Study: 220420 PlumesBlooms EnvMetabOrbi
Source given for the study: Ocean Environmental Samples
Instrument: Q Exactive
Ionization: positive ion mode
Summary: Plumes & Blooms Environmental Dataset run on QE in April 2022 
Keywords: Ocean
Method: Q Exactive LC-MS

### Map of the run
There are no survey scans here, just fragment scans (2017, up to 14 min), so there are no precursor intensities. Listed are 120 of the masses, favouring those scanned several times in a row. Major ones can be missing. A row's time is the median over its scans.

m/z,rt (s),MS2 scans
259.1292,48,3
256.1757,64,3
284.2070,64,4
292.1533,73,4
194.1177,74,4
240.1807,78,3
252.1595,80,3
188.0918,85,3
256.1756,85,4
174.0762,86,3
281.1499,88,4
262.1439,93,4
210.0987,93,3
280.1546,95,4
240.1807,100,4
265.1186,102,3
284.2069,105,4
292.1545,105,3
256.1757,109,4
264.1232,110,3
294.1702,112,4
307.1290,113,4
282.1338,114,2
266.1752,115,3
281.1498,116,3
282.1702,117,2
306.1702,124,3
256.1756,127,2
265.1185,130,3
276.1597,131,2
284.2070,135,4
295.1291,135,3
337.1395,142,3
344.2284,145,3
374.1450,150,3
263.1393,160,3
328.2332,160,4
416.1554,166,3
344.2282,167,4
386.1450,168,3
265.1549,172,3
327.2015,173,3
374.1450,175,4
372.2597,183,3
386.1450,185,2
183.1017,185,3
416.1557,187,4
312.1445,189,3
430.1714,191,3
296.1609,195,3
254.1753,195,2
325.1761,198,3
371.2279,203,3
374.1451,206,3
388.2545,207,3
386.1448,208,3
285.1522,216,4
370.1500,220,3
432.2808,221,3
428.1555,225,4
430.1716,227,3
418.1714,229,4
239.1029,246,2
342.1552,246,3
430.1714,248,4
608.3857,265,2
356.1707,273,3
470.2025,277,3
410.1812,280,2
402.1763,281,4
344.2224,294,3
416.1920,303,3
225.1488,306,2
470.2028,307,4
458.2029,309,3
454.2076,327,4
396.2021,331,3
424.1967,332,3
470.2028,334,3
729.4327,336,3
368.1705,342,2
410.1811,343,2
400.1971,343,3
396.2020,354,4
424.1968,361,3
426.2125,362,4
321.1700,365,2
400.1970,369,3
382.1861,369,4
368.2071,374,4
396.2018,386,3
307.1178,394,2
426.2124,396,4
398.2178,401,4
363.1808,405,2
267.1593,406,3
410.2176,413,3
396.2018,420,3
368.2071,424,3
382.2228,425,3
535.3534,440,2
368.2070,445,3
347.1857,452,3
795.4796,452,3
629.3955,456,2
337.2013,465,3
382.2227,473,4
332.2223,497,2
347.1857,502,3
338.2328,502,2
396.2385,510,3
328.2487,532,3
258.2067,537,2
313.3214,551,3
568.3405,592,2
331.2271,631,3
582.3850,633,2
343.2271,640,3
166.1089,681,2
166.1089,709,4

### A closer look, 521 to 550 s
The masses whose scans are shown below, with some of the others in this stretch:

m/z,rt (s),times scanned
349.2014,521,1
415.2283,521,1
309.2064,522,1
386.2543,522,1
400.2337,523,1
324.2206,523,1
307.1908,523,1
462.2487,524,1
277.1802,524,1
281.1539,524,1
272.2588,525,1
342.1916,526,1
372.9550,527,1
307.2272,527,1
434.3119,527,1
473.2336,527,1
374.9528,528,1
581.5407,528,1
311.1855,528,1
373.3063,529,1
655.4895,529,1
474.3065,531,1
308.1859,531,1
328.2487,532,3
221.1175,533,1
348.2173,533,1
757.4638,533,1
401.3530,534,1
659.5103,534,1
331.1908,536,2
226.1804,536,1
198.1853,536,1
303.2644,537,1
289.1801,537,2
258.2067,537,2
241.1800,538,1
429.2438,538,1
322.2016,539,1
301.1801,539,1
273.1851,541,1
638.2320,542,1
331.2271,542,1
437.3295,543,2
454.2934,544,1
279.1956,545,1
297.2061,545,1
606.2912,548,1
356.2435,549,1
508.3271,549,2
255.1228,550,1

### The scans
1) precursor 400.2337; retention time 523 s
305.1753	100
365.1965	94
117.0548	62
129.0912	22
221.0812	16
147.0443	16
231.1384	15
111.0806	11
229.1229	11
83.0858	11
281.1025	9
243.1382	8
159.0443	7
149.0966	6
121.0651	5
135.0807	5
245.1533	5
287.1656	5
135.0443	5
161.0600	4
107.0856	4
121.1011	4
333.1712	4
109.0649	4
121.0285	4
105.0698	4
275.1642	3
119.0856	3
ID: Likely formula C20H30O7 ([M+NH4]+, ion C20H34NO7+). Estimated probability 0.93.
Assigned peaks:
- 365.1965 C20H29O6+ (H2O + NH3 lost)
- 305.1753 C18H25O4+
- 161.0600 C10H9O2+
- 159.0443 C10H7O2+
- 149.0966 C10H13O+
- 147.0443 C9H7O2+
- 135.0807 C9H11O+
- 135.0443 C8H7O2+
- 129.0912 C7H13O2+
- 121.0651 C8H9O+
- 117.0548 C5H9O3+
- 111.0806 C7H11O+
- 107.0856 C8H11+
- 83.0858 C6H11+

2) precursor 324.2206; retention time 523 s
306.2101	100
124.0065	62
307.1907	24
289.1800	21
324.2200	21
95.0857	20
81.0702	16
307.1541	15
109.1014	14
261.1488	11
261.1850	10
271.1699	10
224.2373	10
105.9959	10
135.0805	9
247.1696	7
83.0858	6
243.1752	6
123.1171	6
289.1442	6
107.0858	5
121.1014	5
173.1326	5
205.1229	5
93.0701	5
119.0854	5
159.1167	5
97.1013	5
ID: Likely formula C15H33NO4S ([M+H]+, ion C15H34NO4S+). Estimated probability 0.94. Likely class: Organic sulfonic acids and derivatives.
Chance of each structure for C15H33NO4S [M+H]+:
- CCCCCCCCCCCCC(O)C(N)CS(=O)(=O)O (in silico), p=13%
- CC(C)CCCCCCCCCC(O)C(N)CS(=O)(=O)O (in silico), p=3%
- other, p=84%
Assigned peaks:
- 324.2200 precursor
- 306.2101 C15H32NO3S+ (H2O lost)
- 224.2373 C15H30N+
- 173.1326 C13H17+
- 159.1167 C12H15+
- 135.0805 C9H11O+
- 124.0065 C2H6NO3S+
- 123.1171 C9H15+
- 121.1014 C9H13+
- 119.0854 C9H11+
- 109.1014 C8H13+
- 107.0858 C8H11+
- 105.9959 C2H4NO2S+
- 97.1013 C7H13+
- 95.0857 C7H11+
- 93.0701 C7H9+
- 83.0858 C6H11+
- 81.0702 C6H9+

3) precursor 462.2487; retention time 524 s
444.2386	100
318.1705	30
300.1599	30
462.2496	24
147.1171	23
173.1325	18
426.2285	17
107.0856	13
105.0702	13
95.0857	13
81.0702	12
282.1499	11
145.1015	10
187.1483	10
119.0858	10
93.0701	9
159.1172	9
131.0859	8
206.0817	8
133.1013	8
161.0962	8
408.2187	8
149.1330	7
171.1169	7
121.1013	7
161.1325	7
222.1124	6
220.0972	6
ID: Likely formula C25H35NO7 ([M+H]+, ion C25H36NO7+). Estimated probability 0.72.
Assigned peaks:
- 462.2496 precursor
- 444.2386 C25H34NO6+ (H2O lost)
- 426.2285 C25H32NO5+ (2 H2O lost)
- 408.2187 C25H30NO4+ (3 H2O lost)
- 318.1705 C18H24NO4+
- 300.1599 C18H22NO3+
- 282.1499 C18H20NO2+
- 222.1124 C12H16NO3+
- 220.0972 C12H14NO3+
- 206.0817 C11H12NO3+
- 187.1483 C14H19+
- 173.1325 C13H17+
- 171.1169 C13H15+
- 161.1325 C12H17+
- 161.0962 C11H13O+
- 159.1172 C12H15+
- 149.1330 C11H17+
- 147.1171 C11H15+
- 145.1015 C11H13+
- 133.1013 C10H13+
- 131.0859 C10H11+
- 121.1013 C9H13+
- 119.0858 C9H11+
- 107.0856 C8H11+
- 105.0702 C8H9+
- 95.0857 C7H11+
- 93.0701 C7H9+
- 81.0702 C6H9+

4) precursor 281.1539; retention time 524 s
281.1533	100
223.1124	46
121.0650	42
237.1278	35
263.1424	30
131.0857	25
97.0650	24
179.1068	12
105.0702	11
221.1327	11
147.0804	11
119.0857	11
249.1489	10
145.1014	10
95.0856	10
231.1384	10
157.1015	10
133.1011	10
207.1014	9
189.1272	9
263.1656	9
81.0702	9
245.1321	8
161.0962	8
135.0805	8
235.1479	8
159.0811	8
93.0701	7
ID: Composition C19H21O2+; not identified further. Estimated probability 1.00.
Assigned peaks:
- 281.1533 precursor
- 245.1321 C19H17+ (2 H2O lost)
- 237.1278 C17H17O+ (C2H4O lost)
- 235.1479 C18H19+ (CH2O2 lost)
- 231.1384 C15H19O2+ (C4H2 lost)
- 223.1124 C16H15O+ (C3H6O lost)
- 221.1327 C17H17+ (C2H4O2 lost)
- 189.1272 C13H17O+ (C6H4O lost)
- 179.1068 C11H15O2+
- 161.0962 C11H13O+
- 159.0811 C11H11O+
- 157.1015 C12H13+
- 147.0804 C10H11O+
- 145.1014 C11H13+
- 135.0805 C9H11O+
- 133.1011 C10H13+
- 131.0857 C10H11+
- 121.0650 C8H9O+
- 119.0857 C9H11+
- 105.0702 C8H9+
- 97.0650 C6H9O+
- 95.0856 C7H11+
- 93.0701 C7H9+
- 81.0702 C6H9+

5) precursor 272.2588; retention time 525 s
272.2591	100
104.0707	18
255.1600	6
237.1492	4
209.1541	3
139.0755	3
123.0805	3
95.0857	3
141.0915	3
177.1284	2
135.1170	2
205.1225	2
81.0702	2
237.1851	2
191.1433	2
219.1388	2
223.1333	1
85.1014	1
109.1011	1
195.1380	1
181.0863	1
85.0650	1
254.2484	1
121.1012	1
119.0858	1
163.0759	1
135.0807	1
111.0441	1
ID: Composition C16H34NO2+; not identified further. Estimated probability 0.97.
Chance of each structure:
- 2-(Dodecyldimethylammonio)acetate, CCCCCCCCCCCC[N+](C)(C)CC(=O)[O-] as [M+H]+, p=23%
- Dodecyl methacrylate, C=C(C)C(=O)OCCCCCCCCCCCC as [M+NH4]+, p=4%
- other, p=73%
Assigned peaks:
- 272.2591 precursor
- 254.2484 C16H32NO+ (H2O lost)
- 141.0915 C8H13O2+
- 135.1170 C10H15+
- 123.0805 C8H11O+
- 121.1012 C9H13+
- 119.0858 C9H11+
- 109.1011 C8H13+
- 104.0707 C4H10NO2+
- 95.0857 C7H11+
- 85.1014 C6H13+
- 85.0650 C5H9O+
- 81.0702 C6H9+

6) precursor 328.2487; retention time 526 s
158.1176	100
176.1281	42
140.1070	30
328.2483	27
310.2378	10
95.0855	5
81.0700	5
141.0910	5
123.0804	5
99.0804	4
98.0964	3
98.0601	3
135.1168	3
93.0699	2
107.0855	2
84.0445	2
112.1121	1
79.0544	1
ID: Level 2: C18H33NO4 | [M+H]+ | CC(C)CC1NC(=O)CCCCCCCC(C)OC(=O)CC1O.
Assigned peaks:
- 328.2483 precursor
- 310.2378 C18H32NO3+ (H2O lost)
- 176.1281 C8H18NO3+
- 158.1176 C8H16NO2+
- 140.1070 C8H14NO+
- 135.1168 C10H15+
- 123.0804 C8H11O+
- 112.1121 C7H14N+
- 107.0855 C8H11+

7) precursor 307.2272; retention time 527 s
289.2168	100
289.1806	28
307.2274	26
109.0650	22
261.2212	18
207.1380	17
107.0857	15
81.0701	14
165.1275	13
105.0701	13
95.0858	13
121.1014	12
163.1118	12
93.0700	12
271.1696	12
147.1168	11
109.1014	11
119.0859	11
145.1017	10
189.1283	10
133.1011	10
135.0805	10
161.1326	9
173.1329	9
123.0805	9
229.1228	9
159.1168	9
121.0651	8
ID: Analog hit: a known compound | CC1=C(CCC(C)CC(=O)O)C2(C)CCCC(C)(C)C2C(=O)C1 | [M+H]+ | delta -14.0157 | -CH2. 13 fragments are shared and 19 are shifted. That gives C19H30O3 ([M+H]+). The scaffold is a hypothesis.
Assigned peaks:
- 307.2274 precursor
- 289.2168 C19H29O2+ (H2O lost)
- 261.2212 C18H29O+ (CH2O2 lost)
- 207.1380 C13H19O2+
- 173.1329 C13H17+
- 165.1275 C11H17O+
- 163.1118 C11H15O+
- 161.1326 C12H17+
- 159.1168 C12H15+
- 147.1168 C11H15+
- 145.1017 C11H13+
- 135.0805 C9H11O+
- 133.1011 C10H13+
- 123.0805 C8H11O+
- 121.1014 C9H13+
- 121.0651 C8H9O+
- 119.0859 C9H11+
- 109.1014 C8H13+
- 109.0650 C7H9O+
- 107.0857 C8H11+
- 105.0701 C8H9+
- 95.0858 C7H11+
- 93.0700 C7H9+
- 81.0701 C6H9+

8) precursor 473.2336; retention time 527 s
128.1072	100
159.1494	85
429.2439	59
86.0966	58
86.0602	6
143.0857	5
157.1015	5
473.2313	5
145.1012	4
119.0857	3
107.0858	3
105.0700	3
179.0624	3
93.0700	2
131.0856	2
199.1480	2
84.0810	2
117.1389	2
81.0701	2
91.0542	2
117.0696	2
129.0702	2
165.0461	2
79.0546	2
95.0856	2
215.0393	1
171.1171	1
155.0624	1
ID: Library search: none. Formula: undetermined. Precursor loses CO2 to 429.2439. By mass alone: 159.1494 C8H19N2O+, 143.0857 C11H11+, 128.1072 C7H14NO+, 86.0966 C5H12N+, 86.0602 C4H8NO+. Commonly read as 86.0966 (leucine or isoleucine immonium), though other structures fit.

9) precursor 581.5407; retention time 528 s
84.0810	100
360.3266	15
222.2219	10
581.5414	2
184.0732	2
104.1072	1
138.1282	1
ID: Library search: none. Tentative formulas, best first: C39H69N2O+, score 0.80. If right, neutral C39H68N2O, [M+H]+. If C39H69N2O+: fragment formulas: 360.3266 C24H42NO+, 222.2219 C15H28N+, 84.0810 C5H10N+.

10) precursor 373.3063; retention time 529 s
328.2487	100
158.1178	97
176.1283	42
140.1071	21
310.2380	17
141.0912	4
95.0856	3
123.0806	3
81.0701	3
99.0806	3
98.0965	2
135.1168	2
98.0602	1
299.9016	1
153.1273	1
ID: Ion formula probably C20H41N2O4+. Estimated probability 0.71.
Assigned peaks:
- 328.2487 C18H34NO4+ (C2H7N lost)
- 310.2380 C18H32NO3+
- 176.1283 C8H18NO3+
- 158.1178 C8H16NO2+
- 140.1071 C8H14NO+

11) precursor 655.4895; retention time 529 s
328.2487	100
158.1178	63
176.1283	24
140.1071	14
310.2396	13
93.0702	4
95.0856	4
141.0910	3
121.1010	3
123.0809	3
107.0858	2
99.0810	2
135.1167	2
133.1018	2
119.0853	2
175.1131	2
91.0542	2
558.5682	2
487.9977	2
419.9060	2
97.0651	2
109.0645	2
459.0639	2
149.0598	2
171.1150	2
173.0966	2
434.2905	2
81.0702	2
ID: Appears at about the same time as scan 6, and together they fit one molecule, C18H33NO4, as [M+H]+ there and [2M+H]+ here. The ion is then C36H67N2O8+.
Assigned peaks:
- 328.2487 C18H34NO4+
- 176.1283 C8H18NO3+
- 158.1178 C8H16NO2+
- 140.1071 C8H14NO+

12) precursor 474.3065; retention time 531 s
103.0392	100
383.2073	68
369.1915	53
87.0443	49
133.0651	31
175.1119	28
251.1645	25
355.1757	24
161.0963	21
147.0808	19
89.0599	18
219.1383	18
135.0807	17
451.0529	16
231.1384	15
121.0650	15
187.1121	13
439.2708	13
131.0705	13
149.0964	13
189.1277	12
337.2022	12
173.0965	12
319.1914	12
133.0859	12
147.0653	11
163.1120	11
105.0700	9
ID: Likely formula C24H40O8 ([M+NH4]+, ion C24H44NO8+). Estimated probability 0.90.
Assigned peaks:
- 439.2708 C24H39O7+ (H2O + NH3 lost)
- 251.1645 C15H23O3+
- 231.1384 C15H19O2+
- 219.1383 C14H19O2+
- 189.1277 C13H17O+
- 187.1121 C13H15O+
- 175.1119 C12H15O+
- 173.0965 C12H13O+
- 163.1120 C11H15O+
- 161.0963 C11H13O+
- 149.0964 C10H13O+
- 147.0808 C10H11O+
- 147.0653 C6H11O4+
- 135.0807 C9H11O+
- 133.0859 C6H13O3+
- 133.0651 C9H9O+
- 131.0705 C6H11O3+
- 121.0650 C8H9O+
- 105.0700 C8H9+
- 103.0392 C4H7O3+
- 89.0599 C4H9O2+
- 87.0443 C4H7O2+

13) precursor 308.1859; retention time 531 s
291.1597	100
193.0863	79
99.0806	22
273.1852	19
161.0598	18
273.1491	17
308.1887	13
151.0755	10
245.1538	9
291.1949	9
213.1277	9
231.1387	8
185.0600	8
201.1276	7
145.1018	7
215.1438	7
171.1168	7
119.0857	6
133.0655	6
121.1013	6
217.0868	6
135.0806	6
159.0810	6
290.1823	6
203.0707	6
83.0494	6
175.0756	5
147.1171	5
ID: Likely formula C17H22O4 ([M+NH4]+, ion C17H26NO4+). Estimated probability 0.96.
Assigned peaks:
- 308.1887 precursor
- 291.1597 C17H23O4+ (NH3 lost)
- 273.1491 C17H21O3+ (H2O + NH3 lost)
- 245.1538 C16H21O2+ (CH5NO2 lost)
- 231.1387 C15H19O2+ (C2H7NO2 lost)
- 215.1438 C15H19O+ (C2H7NO3 lost)
- 213.1277 C15H17O+
- 201.1276 C14H17O+
- 193.0863 C11H13O3+
- 175.0756 C11H11O2+
- 171.1168 C13H15+
- 161.0598 C10H9O2+
- 159.0810 C11H11O+
- 151.0755 C9H11O2+
- 147.1171 C11H15+
- 145.1018 C11H13+
- 135.0806 C9H11O+
- 133.0655 C9H9O+
- 121.1013 C9H13+
- 119.0857 C9H11+
- 99.0806 C6H11O+
- 83.0494 C5H7O+

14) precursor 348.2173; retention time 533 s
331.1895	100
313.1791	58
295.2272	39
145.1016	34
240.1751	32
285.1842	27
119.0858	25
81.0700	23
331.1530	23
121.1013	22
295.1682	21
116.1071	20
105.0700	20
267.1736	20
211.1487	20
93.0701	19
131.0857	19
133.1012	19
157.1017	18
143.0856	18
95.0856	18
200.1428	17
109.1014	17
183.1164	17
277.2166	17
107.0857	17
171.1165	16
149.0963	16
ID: Composition C20H30NO4+; not identified further. Estimated probability 1.00.
Assigned peaks:
- 277.2166 C18H29O2+ (C2HNO2 lost)
- 240.1751 C17H22N+
- 211.1487 C16H19+
- 200.1428 C14H18N+
- 183.1164 C14H15+
- 171.1165 C13H15+
- 157.1017 C12H13+
- 149.0963 C10H13O+
- 145.1016 C11H13+
- 143.0856 C11H11+
- 133.1012 C10H13+
- 131.0857 C10H11+
- 121.1013 C9H13+
- 119.0858 C9H11+
- 109.1014 C8H13+
- 107.0857 C8H11+
- 105.0700 C8H9+
- 95.0856 C7H11+
- 93.0701 C7H9+
- 81.0700 C6H9+

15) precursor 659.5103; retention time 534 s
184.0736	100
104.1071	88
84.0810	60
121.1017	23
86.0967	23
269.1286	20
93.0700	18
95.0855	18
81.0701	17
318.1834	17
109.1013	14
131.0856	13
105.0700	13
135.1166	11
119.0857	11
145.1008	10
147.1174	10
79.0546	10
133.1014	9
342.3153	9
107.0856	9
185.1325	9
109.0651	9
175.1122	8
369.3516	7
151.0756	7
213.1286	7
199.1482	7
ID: SM 31:2;O2, C36H71N2O6P, [M+H]+; sphingomyelin by its class-specific fragments. Only the total of carbons and double bonds is known.
Assigned peaks:
- 342.3153 C24H40N+
- 318.1834 C15H29NO4P+
- 213.1286 C15H17O+
- 199.1482 C15H19+
- 185.1325 C14H17+
- 184.0736 C5H15NO4P+
- 175.1122 C12H15O+
- 151.0756 C9H11O2+
- 147.1174 C11H15+
- 145.1008 C11H13+
- 135.1166 C10H15+
- 133.1014 C10H13+
- 131.0856 C10H11+
- 121.1017 C9H13+
- 119.0857 C9H11+
- 109.1013 C8H13+
- 109.0651 C7H9O+
- 107.0856 C8H11+
- 105.0700 C8H9+
- 104.1071 C5H14NO+
- 95.0855 C7H11+
- 93.0700 C7H9+
- 86.0967 C5H12N+
- 84.0810 C5H10N+
- 81.0701 C6H9+
- 79.0546 C6H7+

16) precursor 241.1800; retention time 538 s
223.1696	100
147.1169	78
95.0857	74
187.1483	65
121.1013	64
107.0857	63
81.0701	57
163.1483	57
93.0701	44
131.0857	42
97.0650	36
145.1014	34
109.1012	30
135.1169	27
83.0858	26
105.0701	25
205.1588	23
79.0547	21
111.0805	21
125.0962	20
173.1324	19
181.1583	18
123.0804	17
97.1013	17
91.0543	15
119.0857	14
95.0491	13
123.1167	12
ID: Composition C14H25O3+; not identified further. Estimated probability 0.98.
Assigned peaks:
- 223.1696 C14H23O2+ (H2O lost)
- 205.1588 C14H21O+ (2 H2O lost)
- 187.1483 C14H19+ (3 H2O lost)
- 181.1583 C12H21O+ (C2H4O2 lost)
- 173.1324 C13H17+
- 163.1483 C12H19+ (C2H6O3 lost)
- 147.1169 C11H15+
- 145.1014 C11H13+
- 135.1169 C10H15+
- 131.0857 C10H11+
- 125.0962 C8H13O+
- 123.1167 C9H15+
- 123.0804 C8H11O+
- 121.1013 C9H13+
- 119.0857 C9H11+
- 111.0805 C7H11O+
- 109.1012 C8H13+
- 107.0857 C8H11+
- 105.0701 C8H9+
- 97.1013 C7H13+
- 97.0650 C6H9O+
- 95.0857 C7H11+
- 95.0491 C6H7O+
- 93.0701 C7H9+
- 91.0543 C7H7+
- 83.0858 C6H11+
- 81.0701 C6H9+
- 79.0547 C6H7+

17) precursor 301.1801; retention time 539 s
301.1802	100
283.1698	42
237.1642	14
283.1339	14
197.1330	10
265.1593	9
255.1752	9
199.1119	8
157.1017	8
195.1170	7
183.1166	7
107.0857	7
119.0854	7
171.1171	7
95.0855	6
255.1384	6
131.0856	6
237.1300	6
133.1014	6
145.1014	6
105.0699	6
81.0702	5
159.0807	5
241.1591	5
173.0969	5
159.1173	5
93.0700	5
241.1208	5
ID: Composition C19H25O3+; not identified further. Estimated probability 1.00.
Assigned peaks:
- 301.1802 precursor
- 283.1698 C19H23O2+ (H2O lost)
- 265.1593 C19H21O+ (2 H2O lost)
- 255.1752 C18H23O+ (CH2O2 lost)
- 255.1384 C17H19O2+ (C2H6O lost)
- 241.1591 C17H21O+ (C2H4O2 lost)
- 237.1642 C18H21+ (CH2O2 + H2O lost)
- 199.1119 C14H15O+
- 197.1330 C15H17+
- 195.1170 C15H15+
- 183.1166 C14H15+
- 173.0969 C12H13O+
- 171.1171 C13H15+
- 159.1173 C12H15+
- 159.0807 C11H11O+
- 157.1017 C12H13+
- 145.1014 C11H13+
- 133.1014 C10H13+
- 131.0856 C10H11+
- 119.0854 C9H11+
- 107.0857 C8H11+
- 105.0699 C8H9+
- 95.0855 C7H11+
- 93.0700 C7H9+
- 81.0702 C6H9+

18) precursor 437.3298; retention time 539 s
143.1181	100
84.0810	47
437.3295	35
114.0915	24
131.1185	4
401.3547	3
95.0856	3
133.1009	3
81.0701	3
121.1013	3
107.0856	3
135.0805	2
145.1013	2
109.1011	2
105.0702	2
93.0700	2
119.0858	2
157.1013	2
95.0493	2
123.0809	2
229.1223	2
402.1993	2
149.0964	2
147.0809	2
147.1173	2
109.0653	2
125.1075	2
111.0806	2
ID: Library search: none. Formula: undetermined. By mass alone: 143.1181 C7H15N2O+, 114.0915 C6H12NO+, 84.0810 C5H10N+. Commonly read as 84.0810 (lysine or pipecolate immonium), though other structures fit.

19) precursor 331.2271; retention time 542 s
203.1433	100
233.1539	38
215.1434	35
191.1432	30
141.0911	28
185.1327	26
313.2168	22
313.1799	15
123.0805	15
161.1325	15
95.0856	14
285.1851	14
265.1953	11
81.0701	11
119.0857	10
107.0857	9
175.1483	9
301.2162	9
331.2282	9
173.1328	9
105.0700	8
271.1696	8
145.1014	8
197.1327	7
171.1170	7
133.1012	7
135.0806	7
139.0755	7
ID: Composition C21H31O3+; not identified further. Estimated probability 0.99.
Assigned peaks:
- 331.2282 precursor
- 313.2168 C21H29O2+ (H2O lost)
- 301.2162 C20H29O2+ (CH2O lost)
- 285.1851 C19H25O2+ (C2H6O lost)
- 271.1696 C18H23O2+ (C3H8O lost)
- 265.1953 C20H25+
- 233.1539 C15H21O2+ (C6H10O lost)
- 215.1434 C15H19O+
- 203.1433 C14H19O+
- 197.1327 C15H17+
- 191.1432 C13H19O+
- 185.1327 C14H17+
- 175.1483 C13H19+
- 173.1328 C13H17+
- 171.1170 C13H15+
- 161.1325 C12H17+
- 145.1014 C11H13+
- 141.0911 C8H13O2+
- 139.0755 C8H11O2+
- 135.0806 C9H11O+
- 133.1012 C10H13+
- 123.0805 C8H11O+
- 119.0857 C9H11+
- 107.0857 C8H11+
- 105.0700 C8H9+
- 95.0856 C7H11+
- 81.0701 C6H9+

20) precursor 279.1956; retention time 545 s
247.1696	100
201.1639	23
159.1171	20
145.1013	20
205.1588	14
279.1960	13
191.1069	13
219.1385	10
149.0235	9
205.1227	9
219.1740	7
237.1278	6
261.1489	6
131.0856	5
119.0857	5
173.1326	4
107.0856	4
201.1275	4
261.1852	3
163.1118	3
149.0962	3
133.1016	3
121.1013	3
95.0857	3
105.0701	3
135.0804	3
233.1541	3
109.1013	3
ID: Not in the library, but it fragments like Methyl jasmonate (CCC=CCC1C(=O)CCC1CC(=O)OC) offset by +54.0470 = +C4H6. 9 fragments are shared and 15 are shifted. Ion C17H27O3+, neutral C17H26O3. The link is tentative.
Assigned peaks:
- 279.1960 precursor
- 261.1852 C17H25O2+ (H2O lost)
- 247.1696 C16H23O2+ (CH4O lost)
- 219.1740 C15H23O+ (C2H4O2 lost)
- 219.1385 C14H19O2+ (C3H8O lost)
- 205.1588 C14H21O+ (C3H6O2 lost)
- 205.1227 C13H17O2+ (C4H10O lost)
- 201.1639 C15H21+ (C2H6O3 lost)
- 191.1069 C12H15O2+ (C5H12O lost)
- 173.1326 C13H17+
- 163.1118 C11H15O+
- 159.1171 C12H15+
- 149.0962 C10H13O+
- 145.1013 C11H13+
- 133.1016 C10H13+
- 131.0856 C10H11+
- 121.1013 C9H13+
- 119.0857 C9H11+
- 109.1013 C8H13+
- 107.0856 C8H11+
- 105.0701 C8H9+
- 95.0857 C7H11+

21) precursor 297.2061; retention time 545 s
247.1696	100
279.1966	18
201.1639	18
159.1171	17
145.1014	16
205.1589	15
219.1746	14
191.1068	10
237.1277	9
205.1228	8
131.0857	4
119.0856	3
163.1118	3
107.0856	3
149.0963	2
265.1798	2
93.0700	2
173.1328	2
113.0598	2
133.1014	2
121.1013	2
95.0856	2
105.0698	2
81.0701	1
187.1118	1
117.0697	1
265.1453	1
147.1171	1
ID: Composition C17H29O4+; not identified further. Estimated probability 1.00.
Assigned peaks:
- 279.1966 C17H27O3+ (H2O lost)
- 247.1696 C16H23O2+
- 219.1746 C15H23O+ (C2H6O3 lost)
- 205.1589 C14H21O+ (C3H8O3 lost)
- 201.1639 C15H21+
- 159.1171 C12H15+
- 145.1014 C11H13+

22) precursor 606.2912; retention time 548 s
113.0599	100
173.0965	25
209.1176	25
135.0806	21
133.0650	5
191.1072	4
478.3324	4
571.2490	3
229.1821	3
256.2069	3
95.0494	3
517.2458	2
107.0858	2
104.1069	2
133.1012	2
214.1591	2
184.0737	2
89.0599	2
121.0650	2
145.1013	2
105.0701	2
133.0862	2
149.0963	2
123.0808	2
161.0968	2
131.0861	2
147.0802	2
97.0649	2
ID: Likely formula C31H40O11 ([M+NH4]+, ion C31H44NO11+). Estimated probability 0.77.
Assigned peaks:
- 209.1176 C12H17O3+
- 173.0965 C12H13O+
- 135.0806 C9H11O+
- 133.0650 C9H9O+
- 113.0599 C6H9O2+

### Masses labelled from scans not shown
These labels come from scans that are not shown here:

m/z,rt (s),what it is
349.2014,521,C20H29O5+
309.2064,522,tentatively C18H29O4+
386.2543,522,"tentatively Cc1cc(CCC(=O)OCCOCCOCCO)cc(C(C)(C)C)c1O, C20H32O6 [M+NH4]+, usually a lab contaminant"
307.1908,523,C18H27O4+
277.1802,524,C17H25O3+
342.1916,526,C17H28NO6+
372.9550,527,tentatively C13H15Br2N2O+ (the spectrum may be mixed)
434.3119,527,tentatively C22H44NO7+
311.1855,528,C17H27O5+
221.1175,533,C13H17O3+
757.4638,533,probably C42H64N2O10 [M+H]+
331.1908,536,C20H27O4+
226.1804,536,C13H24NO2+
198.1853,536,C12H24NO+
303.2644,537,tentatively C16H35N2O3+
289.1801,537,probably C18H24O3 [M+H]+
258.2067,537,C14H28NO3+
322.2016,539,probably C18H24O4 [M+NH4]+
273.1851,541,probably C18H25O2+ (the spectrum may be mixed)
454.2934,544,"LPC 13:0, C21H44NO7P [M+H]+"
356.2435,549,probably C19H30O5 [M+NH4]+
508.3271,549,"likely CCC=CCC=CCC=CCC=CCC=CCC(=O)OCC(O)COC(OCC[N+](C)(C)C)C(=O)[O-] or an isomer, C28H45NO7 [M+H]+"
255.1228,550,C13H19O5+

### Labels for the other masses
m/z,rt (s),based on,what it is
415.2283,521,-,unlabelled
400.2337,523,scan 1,probably C20H30O7 [M+NH4]+
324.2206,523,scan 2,probably C15H33NO4S [M+H]+
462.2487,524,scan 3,probably C25H35NO7 [M+H]+
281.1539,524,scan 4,C19H21O2+
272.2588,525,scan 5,C16H34NO2+
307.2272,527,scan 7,probably C19H30O3 [M+H]+
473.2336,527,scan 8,unlabelled
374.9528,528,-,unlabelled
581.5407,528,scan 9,unlabelled
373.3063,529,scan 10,tentatively C20H41N2O4+
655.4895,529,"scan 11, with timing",probably [2M+H]+ of the molecule that gives 328.2487 (putatively CC(C)CC1NC(=O)CCCCCCCC(C)OC(=O)CC1O)
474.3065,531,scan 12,probably C24H40O8 [M+NH4]+
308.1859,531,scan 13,probably C17H22O4 [M+NH4]+
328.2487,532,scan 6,"putatively CC(C)CC1NC(=O)CCCCCCCC(C)OC(=O)CC1O, C18H33NO4 [M+H]+"
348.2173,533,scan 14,C20H30NO4+
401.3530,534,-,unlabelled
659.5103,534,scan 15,"SM 31:2;O2, C36H71N2O6P [M+H]+"
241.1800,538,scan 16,C14H25O3+
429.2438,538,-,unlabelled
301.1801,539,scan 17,C19H25O3+
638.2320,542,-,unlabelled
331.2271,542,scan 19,C21H31O3+
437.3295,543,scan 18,unlabelled
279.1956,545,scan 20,C17H27O3+
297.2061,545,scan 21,C17H29O4+
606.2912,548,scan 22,probably C31H40O11 [M+NH4]+

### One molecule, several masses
- At 532 s, 2 masses probably come from one molecule, putatively CC(C)CC1NC(=O)CCCCCCCC(C)OC(=O)CC1O (C18H33NO4): 328.2487 [M+H]+ and 655.4895 [2M+H]+.